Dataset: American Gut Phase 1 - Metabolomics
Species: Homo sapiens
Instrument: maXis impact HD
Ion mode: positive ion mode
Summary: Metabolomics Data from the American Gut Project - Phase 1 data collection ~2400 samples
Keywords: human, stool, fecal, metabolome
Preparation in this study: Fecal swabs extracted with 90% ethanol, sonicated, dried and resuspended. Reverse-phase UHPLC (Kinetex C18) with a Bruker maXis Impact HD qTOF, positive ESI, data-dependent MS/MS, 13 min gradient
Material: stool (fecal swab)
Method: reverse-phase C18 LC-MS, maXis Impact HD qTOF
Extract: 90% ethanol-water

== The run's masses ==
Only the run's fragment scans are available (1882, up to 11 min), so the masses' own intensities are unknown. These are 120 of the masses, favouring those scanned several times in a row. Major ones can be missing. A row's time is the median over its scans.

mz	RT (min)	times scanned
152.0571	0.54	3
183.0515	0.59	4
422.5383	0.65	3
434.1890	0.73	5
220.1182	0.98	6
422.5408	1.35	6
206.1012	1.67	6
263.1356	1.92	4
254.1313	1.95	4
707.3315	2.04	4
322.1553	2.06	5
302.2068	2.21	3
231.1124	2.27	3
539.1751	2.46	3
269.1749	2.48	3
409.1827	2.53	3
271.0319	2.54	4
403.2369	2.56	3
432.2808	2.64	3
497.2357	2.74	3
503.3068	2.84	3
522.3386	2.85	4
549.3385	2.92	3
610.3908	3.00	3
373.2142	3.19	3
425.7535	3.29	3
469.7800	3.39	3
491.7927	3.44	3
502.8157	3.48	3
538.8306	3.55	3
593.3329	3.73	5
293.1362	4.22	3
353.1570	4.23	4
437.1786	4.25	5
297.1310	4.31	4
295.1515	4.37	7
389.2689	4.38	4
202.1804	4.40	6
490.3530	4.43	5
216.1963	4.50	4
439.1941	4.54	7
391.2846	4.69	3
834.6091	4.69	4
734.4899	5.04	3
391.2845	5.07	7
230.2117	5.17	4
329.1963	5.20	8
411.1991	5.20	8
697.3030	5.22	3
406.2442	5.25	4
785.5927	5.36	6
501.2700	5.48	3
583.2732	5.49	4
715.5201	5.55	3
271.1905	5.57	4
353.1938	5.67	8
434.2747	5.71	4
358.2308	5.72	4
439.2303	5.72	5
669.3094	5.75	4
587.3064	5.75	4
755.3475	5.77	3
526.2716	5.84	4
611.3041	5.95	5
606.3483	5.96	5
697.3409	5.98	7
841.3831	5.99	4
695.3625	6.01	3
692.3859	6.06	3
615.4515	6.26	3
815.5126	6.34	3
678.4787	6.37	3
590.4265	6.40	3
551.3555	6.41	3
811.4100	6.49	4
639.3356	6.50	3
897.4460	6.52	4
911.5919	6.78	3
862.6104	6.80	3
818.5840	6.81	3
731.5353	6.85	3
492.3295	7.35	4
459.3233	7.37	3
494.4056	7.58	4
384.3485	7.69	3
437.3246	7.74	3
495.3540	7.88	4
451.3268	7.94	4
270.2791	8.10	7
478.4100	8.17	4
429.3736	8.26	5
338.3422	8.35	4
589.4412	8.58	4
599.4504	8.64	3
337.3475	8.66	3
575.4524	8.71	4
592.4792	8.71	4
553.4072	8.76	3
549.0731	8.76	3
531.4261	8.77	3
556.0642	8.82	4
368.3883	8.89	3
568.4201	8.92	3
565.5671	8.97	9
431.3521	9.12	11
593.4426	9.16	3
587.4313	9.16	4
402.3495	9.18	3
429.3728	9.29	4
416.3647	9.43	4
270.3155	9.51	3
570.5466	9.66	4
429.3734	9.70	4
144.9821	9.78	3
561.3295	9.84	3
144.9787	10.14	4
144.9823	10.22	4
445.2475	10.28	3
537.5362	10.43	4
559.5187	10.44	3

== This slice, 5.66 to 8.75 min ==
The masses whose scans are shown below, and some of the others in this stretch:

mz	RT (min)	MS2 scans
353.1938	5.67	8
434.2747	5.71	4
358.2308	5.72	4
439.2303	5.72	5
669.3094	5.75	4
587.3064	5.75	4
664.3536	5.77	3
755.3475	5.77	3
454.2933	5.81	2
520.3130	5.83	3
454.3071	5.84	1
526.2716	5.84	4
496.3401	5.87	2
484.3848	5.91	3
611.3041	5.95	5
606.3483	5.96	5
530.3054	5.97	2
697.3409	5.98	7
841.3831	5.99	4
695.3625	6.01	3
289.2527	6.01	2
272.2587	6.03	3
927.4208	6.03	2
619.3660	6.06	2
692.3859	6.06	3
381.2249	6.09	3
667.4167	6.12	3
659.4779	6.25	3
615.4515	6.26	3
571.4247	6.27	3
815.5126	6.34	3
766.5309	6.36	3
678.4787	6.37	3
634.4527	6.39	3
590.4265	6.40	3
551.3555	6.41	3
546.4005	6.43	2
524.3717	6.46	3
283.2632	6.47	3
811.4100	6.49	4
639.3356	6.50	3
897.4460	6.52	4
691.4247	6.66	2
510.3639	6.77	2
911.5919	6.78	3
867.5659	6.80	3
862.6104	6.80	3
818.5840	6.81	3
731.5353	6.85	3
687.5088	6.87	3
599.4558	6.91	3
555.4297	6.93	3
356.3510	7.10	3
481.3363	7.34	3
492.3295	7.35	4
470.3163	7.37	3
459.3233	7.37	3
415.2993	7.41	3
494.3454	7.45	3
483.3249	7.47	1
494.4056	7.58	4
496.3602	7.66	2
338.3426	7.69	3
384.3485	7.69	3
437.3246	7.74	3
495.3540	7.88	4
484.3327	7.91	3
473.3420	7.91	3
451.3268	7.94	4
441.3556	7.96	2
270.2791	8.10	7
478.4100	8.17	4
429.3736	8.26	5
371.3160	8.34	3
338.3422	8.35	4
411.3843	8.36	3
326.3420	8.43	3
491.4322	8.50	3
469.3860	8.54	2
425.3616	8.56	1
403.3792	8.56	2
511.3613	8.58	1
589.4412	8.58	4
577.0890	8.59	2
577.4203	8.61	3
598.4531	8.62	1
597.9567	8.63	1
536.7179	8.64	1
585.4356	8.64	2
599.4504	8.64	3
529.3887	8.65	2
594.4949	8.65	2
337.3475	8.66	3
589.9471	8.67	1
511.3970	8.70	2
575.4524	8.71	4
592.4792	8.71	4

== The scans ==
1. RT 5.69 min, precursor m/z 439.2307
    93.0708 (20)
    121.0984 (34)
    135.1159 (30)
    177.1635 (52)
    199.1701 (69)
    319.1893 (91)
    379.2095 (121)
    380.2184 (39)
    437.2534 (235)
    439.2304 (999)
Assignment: Likely formula C21H36O8 ([M+Na]+, ion C21H36NaO8+). (p = 0.96). Likely class: Carboxylic acids and derivatives.
Assigned peaks:
- 93.0708 C7H9+
- 177.1635 C13H21+
- 199.1701 C12H23O2+
- 319.1893 C17H28NaO4+
- 379.2095 C19H32NaO6+ (loss of C2H4O2)
- 439.2304 C21H36NaO8+ (precursor)

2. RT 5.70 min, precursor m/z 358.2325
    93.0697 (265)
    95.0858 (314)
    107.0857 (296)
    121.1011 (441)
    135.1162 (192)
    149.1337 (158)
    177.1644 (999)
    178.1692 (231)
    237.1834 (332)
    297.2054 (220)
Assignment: Ion formula probably C21H32N3S+. A better scan would help confirm this. (p = 0.80).
Ranked candidates for C21H31N3S [M+H]+:
- CC(C=CC1=C(C)CCCC1(C)C)=CC=CC(C)=CC=NNC(N)=S 0.15
- none of these 0.85
Assigned peaks:
- 93.0697 C7H9+
- 95.0858 C7H11+
- 107.0857 C8H11+
- 121.1011 C9H13+
- 135.1162 C10H15+
- 177.1644 C13H21+

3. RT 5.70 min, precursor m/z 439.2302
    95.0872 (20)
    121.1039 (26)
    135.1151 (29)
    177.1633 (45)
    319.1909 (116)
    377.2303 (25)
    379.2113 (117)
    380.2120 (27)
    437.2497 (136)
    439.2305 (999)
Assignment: Likely formula C21H36O8 ([M+Na]+, ion C21H36NaO8+). (p = 0.98).
Assigned peaks:
- 177.1633 C13H21+
- 319.1909 C19H27O4+
- 377.2303 C20H34NaO5+ (loss of CH2O3)
- 379.2113 C21H31O6+
- 439.2305 C21H36NaO8+ (precursor)

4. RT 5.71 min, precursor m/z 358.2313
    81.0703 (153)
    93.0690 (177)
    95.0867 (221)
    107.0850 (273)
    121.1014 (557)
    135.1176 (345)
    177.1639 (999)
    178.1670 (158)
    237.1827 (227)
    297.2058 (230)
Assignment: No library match. No formula scored well. Small ions: 121.1014 C9H13+, 81.0703 C6H9+.

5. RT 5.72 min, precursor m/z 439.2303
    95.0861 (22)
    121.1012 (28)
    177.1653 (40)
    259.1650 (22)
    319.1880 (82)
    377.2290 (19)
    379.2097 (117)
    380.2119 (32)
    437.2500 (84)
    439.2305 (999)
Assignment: Likely formula C21H36O8 ([M+Na]+, ion C21H36NaO8+). (p = 0.98). Likely class: Carboxylic acids and derivatives.
Assigned peaks:
- 95.0861 C7H11+
- 121.1012 C9H13+
- 319.1880 C17H28NaO4+
- 377.2290 C20H34NaO5+ (loss of CH2O3)
- 379.2097 C19H32NaO6+ (loss of C2H4O2)
- 439.2305 C21H36NaO8+ (precursor)

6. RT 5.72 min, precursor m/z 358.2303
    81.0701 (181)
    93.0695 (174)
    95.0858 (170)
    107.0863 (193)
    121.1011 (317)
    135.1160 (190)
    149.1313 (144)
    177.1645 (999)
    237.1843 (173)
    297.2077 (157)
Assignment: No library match. No formula scored well. Small ions: 121.1011 C9H13+, 95.0858 C7H11+, 93.0695 C7H9+, 81.0701 C6H9+.

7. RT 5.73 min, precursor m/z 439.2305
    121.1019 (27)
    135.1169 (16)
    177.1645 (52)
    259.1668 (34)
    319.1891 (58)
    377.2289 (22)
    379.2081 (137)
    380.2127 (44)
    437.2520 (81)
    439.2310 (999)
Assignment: Likely formula C21H36O8 ([M+Na]+, ion C21H36NaO8+).

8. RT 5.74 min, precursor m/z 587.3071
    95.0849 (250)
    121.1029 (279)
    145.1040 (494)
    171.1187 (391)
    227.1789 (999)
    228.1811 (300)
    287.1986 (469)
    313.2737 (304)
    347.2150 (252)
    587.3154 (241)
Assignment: Ion formula probably C29H47O12+. A better scan would help confirm this.

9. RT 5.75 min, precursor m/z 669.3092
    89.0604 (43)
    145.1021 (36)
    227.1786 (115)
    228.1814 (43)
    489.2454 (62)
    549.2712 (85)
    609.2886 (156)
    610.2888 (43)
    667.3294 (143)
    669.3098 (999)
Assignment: Ion formula probably C31H50NaO14+. (p = 0.71).
Assigned peaks:
- 89.0604 C4H9O2+
- 145.1021 C11H13+
- 489.2454 C25H38NaO8+
- 549.2712 C29H41O10+
- 609.2886 C29H46NaO12+ (loss of C2H4O2)
- 669.3098 C31H50NaO14+ (precursor)

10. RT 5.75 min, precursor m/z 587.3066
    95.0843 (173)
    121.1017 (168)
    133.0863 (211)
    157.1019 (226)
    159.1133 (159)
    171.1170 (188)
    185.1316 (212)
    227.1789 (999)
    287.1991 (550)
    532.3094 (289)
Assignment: Ion formula probably C29H47O12+. A better scan would help confirm this.

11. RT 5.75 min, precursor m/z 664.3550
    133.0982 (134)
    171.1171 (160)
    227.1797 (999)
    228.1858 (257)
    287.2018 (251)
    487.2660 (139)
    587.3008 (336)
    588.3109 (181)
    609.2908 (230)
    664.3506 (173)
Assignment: Ion formula probably C31H54NO14+. This ion alone may not settle the call.

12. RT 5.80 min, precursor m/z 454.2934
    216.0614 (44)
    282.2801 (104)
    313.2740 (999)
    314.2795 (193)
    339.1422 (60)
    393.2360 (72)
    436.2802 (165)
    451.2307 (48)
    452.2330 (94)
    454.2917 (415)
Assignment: [M+H]+ of LPE 16:0, C21H44NO7P (rule-based lipid annotation).
Assigned peaks:
- 282.2801 C18H36NO+
- 313.2740 C19H37O3+
- 454.2917 C21H45NO7P+ (precursor)

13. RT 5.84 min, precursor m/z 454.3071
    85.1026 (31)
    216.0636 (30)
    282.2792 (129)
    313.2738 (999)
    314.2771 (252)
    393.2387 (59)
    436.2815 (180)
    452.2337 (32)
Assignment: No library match. Ranked ion formulas (unconfirmed): C27H40N3O3+, score 0.11.

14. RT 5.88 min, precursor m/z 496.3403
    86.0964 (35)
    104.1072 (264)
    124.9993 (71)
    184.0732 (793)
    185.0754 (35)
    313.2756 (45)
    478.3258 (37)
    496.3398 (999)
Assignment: Level 3: LPC 16:0 | C24H50NO7P | [M+H]+.
Assigned peaks:
- 86.0964 C5H12N+
- 104.1072 C5H14NO+
- 124.9993 C2H6O4P+
- 184.0732 C5H15NO4P+
- 496.3398 C24H51NO7P+ (precursor)

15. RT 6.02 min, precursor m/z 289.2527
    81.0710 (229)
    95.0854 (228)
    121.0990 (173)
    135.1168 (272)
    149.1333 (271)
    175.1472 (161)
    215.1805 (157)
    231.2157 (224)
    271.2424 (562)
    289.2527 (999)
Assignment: The ion is C20H33O+. (p = 1.00).
Assigned peaks:
- 95.0854 C7H11+
- 135.1168 C10H15+
- 149.1333 C11H17+
- 215.1805 C16H23+ (loss of C4H10O)
- 271.2424 C20H31+ (loss of H2O)
- 289.2527 C20H33O+ (precursor)

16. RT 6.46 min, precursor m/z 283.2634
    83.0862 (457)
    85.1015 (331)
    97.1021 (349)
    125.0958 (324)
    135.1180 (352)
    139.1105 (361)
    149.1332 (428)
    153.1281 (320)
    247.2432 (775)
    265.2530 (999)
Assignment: The ion is C18H35O2+. (p = 1.00).
Assigned peaks:
- 83.0862 C6H11+
- 85.1015 C6H13+
- 97.1021 C7H13+
- 125.0958 C8H13O+
- 149.1332 C11H17+
- 153.1281 C10H17O+
- 247.2432 C18H31+ (loss of 2 H2O)
- 265.2530 C18H33O+ (loss of H2O)

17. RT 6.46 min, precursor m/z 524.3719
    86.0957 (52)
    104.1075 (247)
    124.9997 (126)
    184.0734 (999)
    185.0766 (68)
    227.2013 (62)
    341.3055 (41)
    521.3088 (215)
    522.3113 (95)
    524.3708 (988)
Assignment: [M+H]+ of LPC 18:0, C26H54NO7P (rule-based lipid annotation). Branching and the place of the chain on the backbone are not determined.
Assigned peaks:
- 86.0957 C5H12N+
- 104.1075 C5H14NO+
- 124.9997 C2H6O4P+
- 184.0734 C5H15NO4P+
- 227.2013 C14H27O2+
- 341.3055 C21H41O3+
- 524.3708 C26H55NO7P+ (precursor)

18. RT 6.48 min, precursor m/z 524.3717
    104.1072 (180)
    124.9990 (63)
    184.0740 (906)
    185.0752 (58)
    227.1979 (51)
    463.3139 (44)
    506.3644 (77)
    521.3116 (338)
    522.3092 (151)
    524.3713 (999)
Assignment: Lipid: LPC 18:0 (C26H54NO7P, [M+H]+). Branching and the place of the chain on the backbone are not determined.
Assigned peaks:
- 104.1072 C5H14NO+
- 124.9990 C2H6O4P+
- 184.0740 C5H15NO4P+
- 524.3713 C26H55NO7P+ (precursor)

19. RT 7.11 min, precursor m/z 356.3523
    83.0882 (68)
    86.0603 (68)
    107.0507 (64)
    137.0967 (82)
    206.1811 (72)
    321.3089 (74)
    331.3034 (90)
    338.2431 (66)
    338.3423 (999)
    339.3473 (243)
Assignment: Likely formula C22H45NO2 ([M+H]+, ion C22H46NO2+). (p = 0.92).
Assigned peaks:
- 86.0603 C4H8NO+
- 137.0967 C9H13O+
- 338.3423 C22H44NO+ (loss of H2O)

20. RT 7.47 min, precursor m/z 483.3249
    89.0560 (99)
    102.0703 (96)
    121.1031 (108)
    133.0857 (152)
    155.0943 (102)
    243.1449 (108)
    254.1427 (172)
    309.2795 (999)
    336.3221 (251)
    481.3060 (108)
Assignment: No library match. No formula scored well.

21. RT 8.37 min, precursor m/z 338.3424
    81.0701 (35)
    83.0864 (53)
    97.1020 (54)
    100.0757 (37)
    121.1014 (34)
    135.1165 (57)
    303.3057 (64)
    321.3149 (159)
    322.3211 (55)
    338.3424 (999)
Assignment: Likely formula C22H43NO ([M+H]+, ion C22H44NO+). (p = 0.96).
Assigned peaks:
- 81.0701 C6H9+
- 83.0864 C6H11+
- 97.1020 C7H13+
- 100.0757 C5H10NO+
- 121.1014 C9H13+
- 135.1165 C10H15+
- 303.3057 C22H39+ (loss of H2O + NH3)
- 321.3149 C22H41O+ (loss of NH3)
- 338.3424 C22H44NO+ (precursor)

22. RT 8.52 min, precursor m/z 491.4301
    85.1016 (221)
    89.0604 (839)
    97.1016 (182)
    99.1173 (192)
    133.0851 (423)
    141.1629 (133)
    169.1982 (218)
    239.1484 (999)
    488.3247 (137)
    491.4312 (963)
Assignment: Likely formula C28H58O6 ([M+H]+, ion C28H59O6+). (p = 0.91). Likely class: Organooxygen compounds.
Ranked candidates for C28H58O6 [M+H]+:
- 2-[2-[2-[2-(2-octadecoxyethoxy)ethoxy]ethoxy]ethoxy]ethanol, CCCCCCCCCCCCCCCCCCOCCOCCOCCOCCOCCO 0.46
- none of these 0.54
Assigned peaks:
- 85.1016 C6H13+
- 97.1016 C7H13+
- 99.1173 C7H15+
- 141.1629 C10H21+
- 239.1484 C10H23O6+
- 491.4312 C28H59O6+ (precursor)

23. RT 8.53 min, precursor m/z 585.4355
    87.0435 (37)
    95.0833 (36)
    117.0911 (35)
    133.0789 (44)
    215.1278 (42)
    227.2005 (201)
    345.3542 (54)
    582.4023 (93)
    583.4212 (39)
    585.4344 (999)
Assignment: Ion formula probably C31H62NaO8+. A better scan would help confirm this.

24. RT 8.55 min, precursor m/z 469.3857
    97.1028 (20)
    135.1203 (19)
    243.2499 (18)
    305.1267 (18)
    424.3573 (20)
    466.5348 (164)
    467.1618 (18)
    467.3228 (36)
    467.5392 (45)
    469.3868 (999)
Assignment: The ion is C26H54NaO5+. This ion alone may not settle the call.

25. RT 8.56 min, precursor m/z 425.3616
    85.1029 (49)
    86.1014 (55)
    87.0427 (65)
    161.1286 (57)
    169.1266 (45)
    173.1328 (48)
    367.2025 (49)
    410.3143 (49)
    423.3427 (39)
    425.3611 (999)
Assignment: Ion formula probably C26H49O4+. A better scan would help confirm this.

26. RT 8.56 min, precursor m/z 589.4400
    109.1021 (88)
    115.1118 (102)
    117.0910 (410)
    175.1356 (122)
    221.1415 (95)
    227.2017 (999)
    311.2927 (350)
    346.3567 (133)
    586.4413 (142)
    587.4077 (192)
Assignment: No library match. No formula scored well. Small ions: 117.0910 C6H13O2+, 115.1118 C7H15O+.

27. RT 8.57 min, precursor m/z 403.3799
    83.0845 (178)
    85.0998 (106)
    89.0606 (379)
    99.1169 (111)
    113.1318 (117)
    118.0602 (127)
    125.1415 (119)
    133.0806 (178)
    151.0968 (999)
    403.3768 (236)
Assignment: Likely formula C24H50O4 ([M+H]+, ion C24H51O4+). A better scan would help confirm this. (p = 0.85).
Ranked candidates for C24H50O4 [M+H]+:
- 2-[2-(2-octadecoxyethoxy)ethoxy]ethanol, CCCCCCCCCCCCCCCCCCOCCOCCOCCO 0.31
- none of these 0.69
Assigned peaks:
- 99.1169 C7H15+
- 113.1318 C8H17+
- 151.0968 C6H15O4+
- 403.3768 C24H51O4+ (precursor)

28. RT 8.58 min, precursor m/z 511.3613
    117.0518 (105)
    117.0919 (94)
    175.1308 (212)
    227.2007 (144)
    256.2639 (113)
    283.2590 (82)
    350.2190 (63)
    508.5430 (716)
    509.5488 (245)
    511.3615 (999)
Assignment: Ion formula probably C27H52NaO7+. This ion alone may not settle the call. Some main peaks are unassigned, so the spectrum may be mixed.

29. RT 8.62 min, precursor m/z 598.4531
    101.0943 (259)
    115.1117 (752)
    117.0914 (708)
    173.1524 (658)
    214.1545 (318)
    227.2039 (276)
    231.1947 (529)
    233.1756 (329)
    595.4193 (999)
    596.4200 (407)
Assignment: Ion formula probably C30H64NO10+. A better scan would help confirm this.

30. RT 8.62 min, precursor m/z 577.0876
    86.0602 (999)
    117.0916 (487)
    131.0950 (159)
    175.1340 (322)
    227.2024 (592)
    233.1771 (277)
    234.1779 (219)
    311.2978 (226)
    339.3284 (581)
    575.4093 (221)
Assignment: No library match. No formula scored well. Small ions: 117.0916 C6H13O2+, 86.0602 C4H8NO+.

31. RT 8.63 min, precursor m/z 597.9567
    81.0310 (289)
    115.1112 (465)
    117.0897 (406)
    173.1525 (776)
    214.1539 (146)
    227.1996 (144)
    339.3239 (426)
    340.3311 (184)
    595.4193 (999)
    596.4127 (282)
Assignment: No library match. No formula scored well.

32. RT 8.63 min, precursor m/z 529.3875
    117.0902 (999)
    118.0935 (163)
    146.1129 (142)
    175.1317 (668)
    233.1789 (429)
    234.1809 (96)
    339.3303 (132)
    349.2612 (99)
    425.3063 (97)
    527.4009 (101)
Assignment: Ion formula probably C33H53O5+. A better scan would help confirm this.

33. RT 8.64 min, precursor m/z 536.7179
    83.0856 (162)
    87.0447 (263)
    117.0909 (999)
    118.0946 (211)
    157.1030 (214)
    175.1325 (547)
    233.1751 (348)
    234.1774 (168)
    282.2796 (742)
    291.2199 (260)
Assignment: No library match. No formula scored well. Small ions: 117.0909 C6H13O2+, 87.0447 C4H7O2+, 83.0856 C6H11+.

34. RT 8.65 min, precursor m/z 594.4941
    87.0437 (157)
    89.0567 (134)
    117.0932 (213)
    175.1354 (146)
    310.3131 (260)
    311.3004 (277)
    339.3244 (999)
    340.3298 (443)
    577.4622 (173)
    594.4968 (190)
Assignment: Ion formula probably C32H68NO8+. This ion alone may not settle the call. Some main peaks are unassigned, so the spectrum may be mixed.

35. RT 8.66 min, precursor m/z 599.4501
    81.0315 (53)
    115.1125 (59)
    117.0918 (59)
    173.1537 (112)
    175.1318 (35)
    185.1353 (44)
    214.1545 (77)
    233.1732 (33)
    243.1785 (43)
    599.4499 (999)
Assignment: Ion formula probably C32H64NaO8+. This ion alone may not settle the call.

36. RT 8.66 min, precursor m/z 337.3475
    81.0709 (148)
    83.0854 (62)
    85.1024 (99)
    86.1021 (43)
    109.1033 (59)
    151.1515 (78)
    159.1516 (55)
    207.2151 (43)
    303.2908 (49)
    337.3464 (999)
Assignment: Ion formula probably C23H45O+. A better scan would help confirm this.

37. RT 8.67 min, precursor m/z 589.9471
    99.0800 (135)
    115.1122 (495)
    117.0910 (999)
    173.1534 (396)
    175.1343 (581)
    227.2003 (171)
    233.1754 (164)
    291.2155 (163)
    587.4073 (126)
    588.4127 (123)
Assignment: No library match. No formula scored well. Small ions: 173.1534 C10H21O2+, 117.0910 C6H13O2+, 115.1122 C7H15O+.

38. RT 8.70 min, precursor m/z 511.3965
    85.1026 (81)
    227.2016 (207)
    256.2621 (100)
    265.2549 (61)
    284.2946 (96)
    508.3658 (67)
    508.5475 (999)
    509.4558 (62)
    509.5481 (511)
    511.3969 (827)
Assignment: Ion formula probably C28H56NaO6+. A better scan would help confirm this. Some main peaks are unassigned, so the spectrum may be mixed.

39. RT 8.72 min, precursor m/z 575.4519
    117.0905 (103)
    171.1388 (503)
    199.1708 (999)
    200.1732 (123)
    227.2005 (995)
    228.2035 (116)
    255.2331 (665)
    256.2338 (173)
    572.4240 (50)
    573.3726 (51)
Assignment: Ion formula probably C32H63O8+. A better scan would help confirm this. (p = 0.82).
Assigned peaks:
- 117.0905 C6H13O2+
- 171.1388 C10H19O2+
- 227.2005 C14H27O2+
- 255.2331 C16H31O2+

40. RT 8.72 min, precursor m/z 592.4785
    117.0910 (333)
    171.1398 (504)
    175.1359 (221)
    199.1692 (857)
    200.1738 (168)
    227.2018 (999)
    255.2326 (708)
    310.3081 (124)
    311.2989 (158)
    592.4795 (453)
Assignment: Ion formula probably C32H66NO8+. This ion alone may not settle the call. (p = 0.80).
Assigned peaks:
- 117.0910 C6H13O2+
- 175.1359 C12H17N+•
- 199.1692 C12H23O2+
- 255.2326 C16H31O2+
- 592.4795 C32H66NO8+ (precursor)

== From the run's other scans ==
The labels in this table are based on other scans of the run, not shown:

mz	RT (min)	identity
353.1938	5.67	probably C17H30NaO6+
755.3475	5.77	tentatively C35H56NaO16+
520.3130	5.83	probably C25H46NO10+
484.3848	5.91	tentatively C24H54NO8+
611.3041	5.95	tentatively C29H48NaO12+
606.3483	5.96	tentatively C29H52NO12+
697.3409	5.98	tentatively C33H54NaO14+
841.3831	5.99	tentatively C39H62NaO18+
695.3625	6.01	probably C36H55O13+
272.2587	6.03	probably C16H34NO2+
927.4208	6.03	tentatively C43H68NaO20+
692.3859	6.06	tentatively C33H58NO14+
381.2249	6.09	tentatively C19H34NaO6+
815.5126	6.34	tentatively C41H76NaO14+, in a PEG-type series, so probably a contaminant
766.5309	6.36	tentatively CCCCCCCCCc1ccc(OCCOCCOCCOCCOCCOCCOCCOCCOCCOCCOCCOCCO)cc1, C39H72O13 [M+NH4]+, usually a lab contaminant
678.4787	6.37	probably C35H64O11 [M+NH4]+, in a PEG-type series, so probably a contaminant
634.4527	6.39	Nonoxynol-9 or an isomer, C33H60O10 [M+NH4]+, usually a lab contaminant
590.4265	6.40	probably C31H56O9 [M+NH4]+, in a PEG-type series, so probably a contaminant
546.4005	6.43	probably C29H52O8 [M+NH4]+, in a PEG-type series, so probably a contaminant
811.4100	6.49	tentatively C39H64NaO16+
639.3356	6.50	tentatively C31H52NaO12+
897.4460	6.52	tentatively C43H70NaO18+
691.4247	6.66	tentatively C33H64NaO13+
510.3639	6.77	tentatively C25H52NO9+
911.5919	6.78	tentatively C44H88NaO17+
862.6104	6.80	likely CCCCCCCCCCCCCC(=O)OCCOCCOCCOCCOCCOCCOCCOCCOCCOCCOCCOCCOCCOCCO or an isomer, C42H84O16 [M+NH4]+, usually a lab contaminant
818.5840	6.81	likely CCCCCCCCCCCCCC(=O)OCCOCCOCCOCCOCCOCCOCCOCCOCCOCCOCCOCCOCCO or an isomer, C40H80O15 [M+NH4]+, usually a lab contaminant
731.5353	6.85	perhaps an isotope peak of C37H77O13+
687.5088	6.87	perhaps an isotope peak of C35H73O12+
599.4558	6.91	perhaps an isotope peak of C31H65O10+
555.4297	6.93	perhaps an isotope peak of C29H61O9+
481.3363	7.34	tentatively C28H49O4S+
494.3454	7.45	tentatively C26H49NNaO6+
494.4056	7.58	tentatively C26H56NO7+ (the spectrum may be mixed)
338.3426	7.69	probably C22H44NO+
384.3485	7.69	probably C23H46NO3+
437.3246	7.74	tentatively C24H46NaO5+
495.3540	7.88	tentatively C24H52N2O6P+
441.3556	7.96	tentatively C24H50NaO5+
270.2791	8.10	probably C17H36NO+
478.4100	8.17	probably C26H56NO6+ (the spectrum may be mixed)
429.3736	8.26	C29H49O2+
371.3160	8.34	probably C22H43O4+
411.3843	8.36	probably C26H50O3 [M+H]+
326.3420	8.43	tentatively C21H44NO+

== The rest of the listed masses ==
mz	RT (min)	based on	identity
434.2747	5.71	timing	probably [M+NH4]+ of the molecule that gives 439.2303 (C21H36O8)
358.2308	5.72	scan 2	tentatively C21H32N3S+
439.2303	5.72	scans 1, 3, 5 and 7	probably C21H36O8 [M+Na]+
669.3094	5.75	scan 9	tentatively C31H50NaO14+
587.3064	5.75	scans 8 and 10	tentatively C29H47O12+
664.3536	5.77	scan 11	tentatively C31H54NO14+
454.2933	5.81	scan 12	LPE 16:0, C21H44NO7P [M+H]+
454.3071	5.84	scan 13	unknown
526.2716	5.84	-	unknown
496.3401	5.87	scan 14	LPC 16:0, C24H50NO7P [M+H]+
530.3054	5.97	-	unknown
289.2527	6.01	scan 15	C20H33O+
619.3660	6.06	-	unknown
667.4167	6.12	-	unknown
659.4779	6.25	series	likely a PEG-type polymer or detergent, one of a series 44.026 Da apart in neutral mass
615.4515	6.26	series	likely a PEG-type polymer or detergent, one of a series 44.026 Da apart in neutral mass
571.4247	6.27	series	likely a PEG-type polymer or detergent, one of a series 44.026 Da apart in neutral mass
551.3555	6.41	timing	probably [M+Na]+ of the molecule that gives 546.4005 (C29H52O8), in a PEG-type series, so probably a contaminant
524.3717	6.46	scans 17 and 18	LPC 18:0, C26H54NO7P [M+H]+
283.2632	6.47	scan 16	C18H35O2+
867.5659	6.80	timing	probably [M+Na]+ of the molecule that gives 862.6104 (C42H84O16), usually a lab contaminant
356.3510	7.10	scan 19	probably C22H45NO2 [M+H]+
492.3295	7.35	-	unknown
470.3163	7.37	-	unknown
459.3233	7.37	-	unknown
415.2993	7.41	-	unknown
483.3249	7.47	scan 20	unknown
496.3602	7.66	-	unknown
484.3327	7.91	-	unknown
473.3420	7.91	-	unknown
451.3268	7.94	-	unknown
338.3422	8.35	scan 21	probably C22H43NO [M+H]+
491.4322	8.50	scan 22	probably C28H58O6 [M+H]+
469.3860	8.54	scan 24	probably C26H54NaO5+
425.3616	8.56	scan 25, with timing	tentatively C26H49O4+, though it may just be [M+Na]+ of the molecule that gives 403.3792 (C24H50O4)
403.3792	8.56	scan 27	probably C24H50O4 [M+H]+
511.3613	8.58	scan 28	tentatively C27H52NaO7+ (the spectrum may be mixed)
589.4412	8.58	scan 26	unknown
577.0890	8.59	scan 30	unknown
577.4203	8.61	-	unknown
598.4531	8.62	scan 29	tentatively C30H64NO10+
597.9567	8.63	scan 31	unknown
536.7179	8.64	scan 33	unknown
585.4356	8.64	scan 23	tentatively C31H62NaO8+
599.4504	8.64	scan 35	tentatively C32H64NaO8+
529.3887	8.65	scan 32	tentatively C33H53O5+
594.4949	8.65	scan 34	tentatively C32H68NO8+ (the spectrum may be mixed)
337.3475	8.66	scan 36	tentatively C23H45O+
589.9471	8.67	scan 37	unknown
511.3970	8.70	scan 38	tentatively C28H56NaO6+ (the spectrum may be mixed)
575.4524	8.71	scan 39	tentatively C32H63O8+
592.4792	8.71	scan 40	tentatively C32H66NO8+

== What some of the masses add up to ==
- At 5.72 min, 2 masses probably come from one molecule, C21H36O8: 439.2303 [M+Na]+ and 434.2747 [M+NH4]+.
- At 6.43 min, 2 masses probably come from one molecule, C29H52O8, in a PEG-type series, so probably a contaminant: 546.4005 [M+NH4]+ and 551.3555 [M+Na]+.
- At 6.80 min, 2 masses probably come from one molecule, likely CCCCCCCCCCCCCC(=O)OCCOCCOCCOCCOCCOCCOCCOCCOCCOCCOCCOCCOCCOCCO or an isomer (C42H84O16), usually a lab contaminant: 862.6104 [M+NH4]+ and 867.5659 [M+Na]+.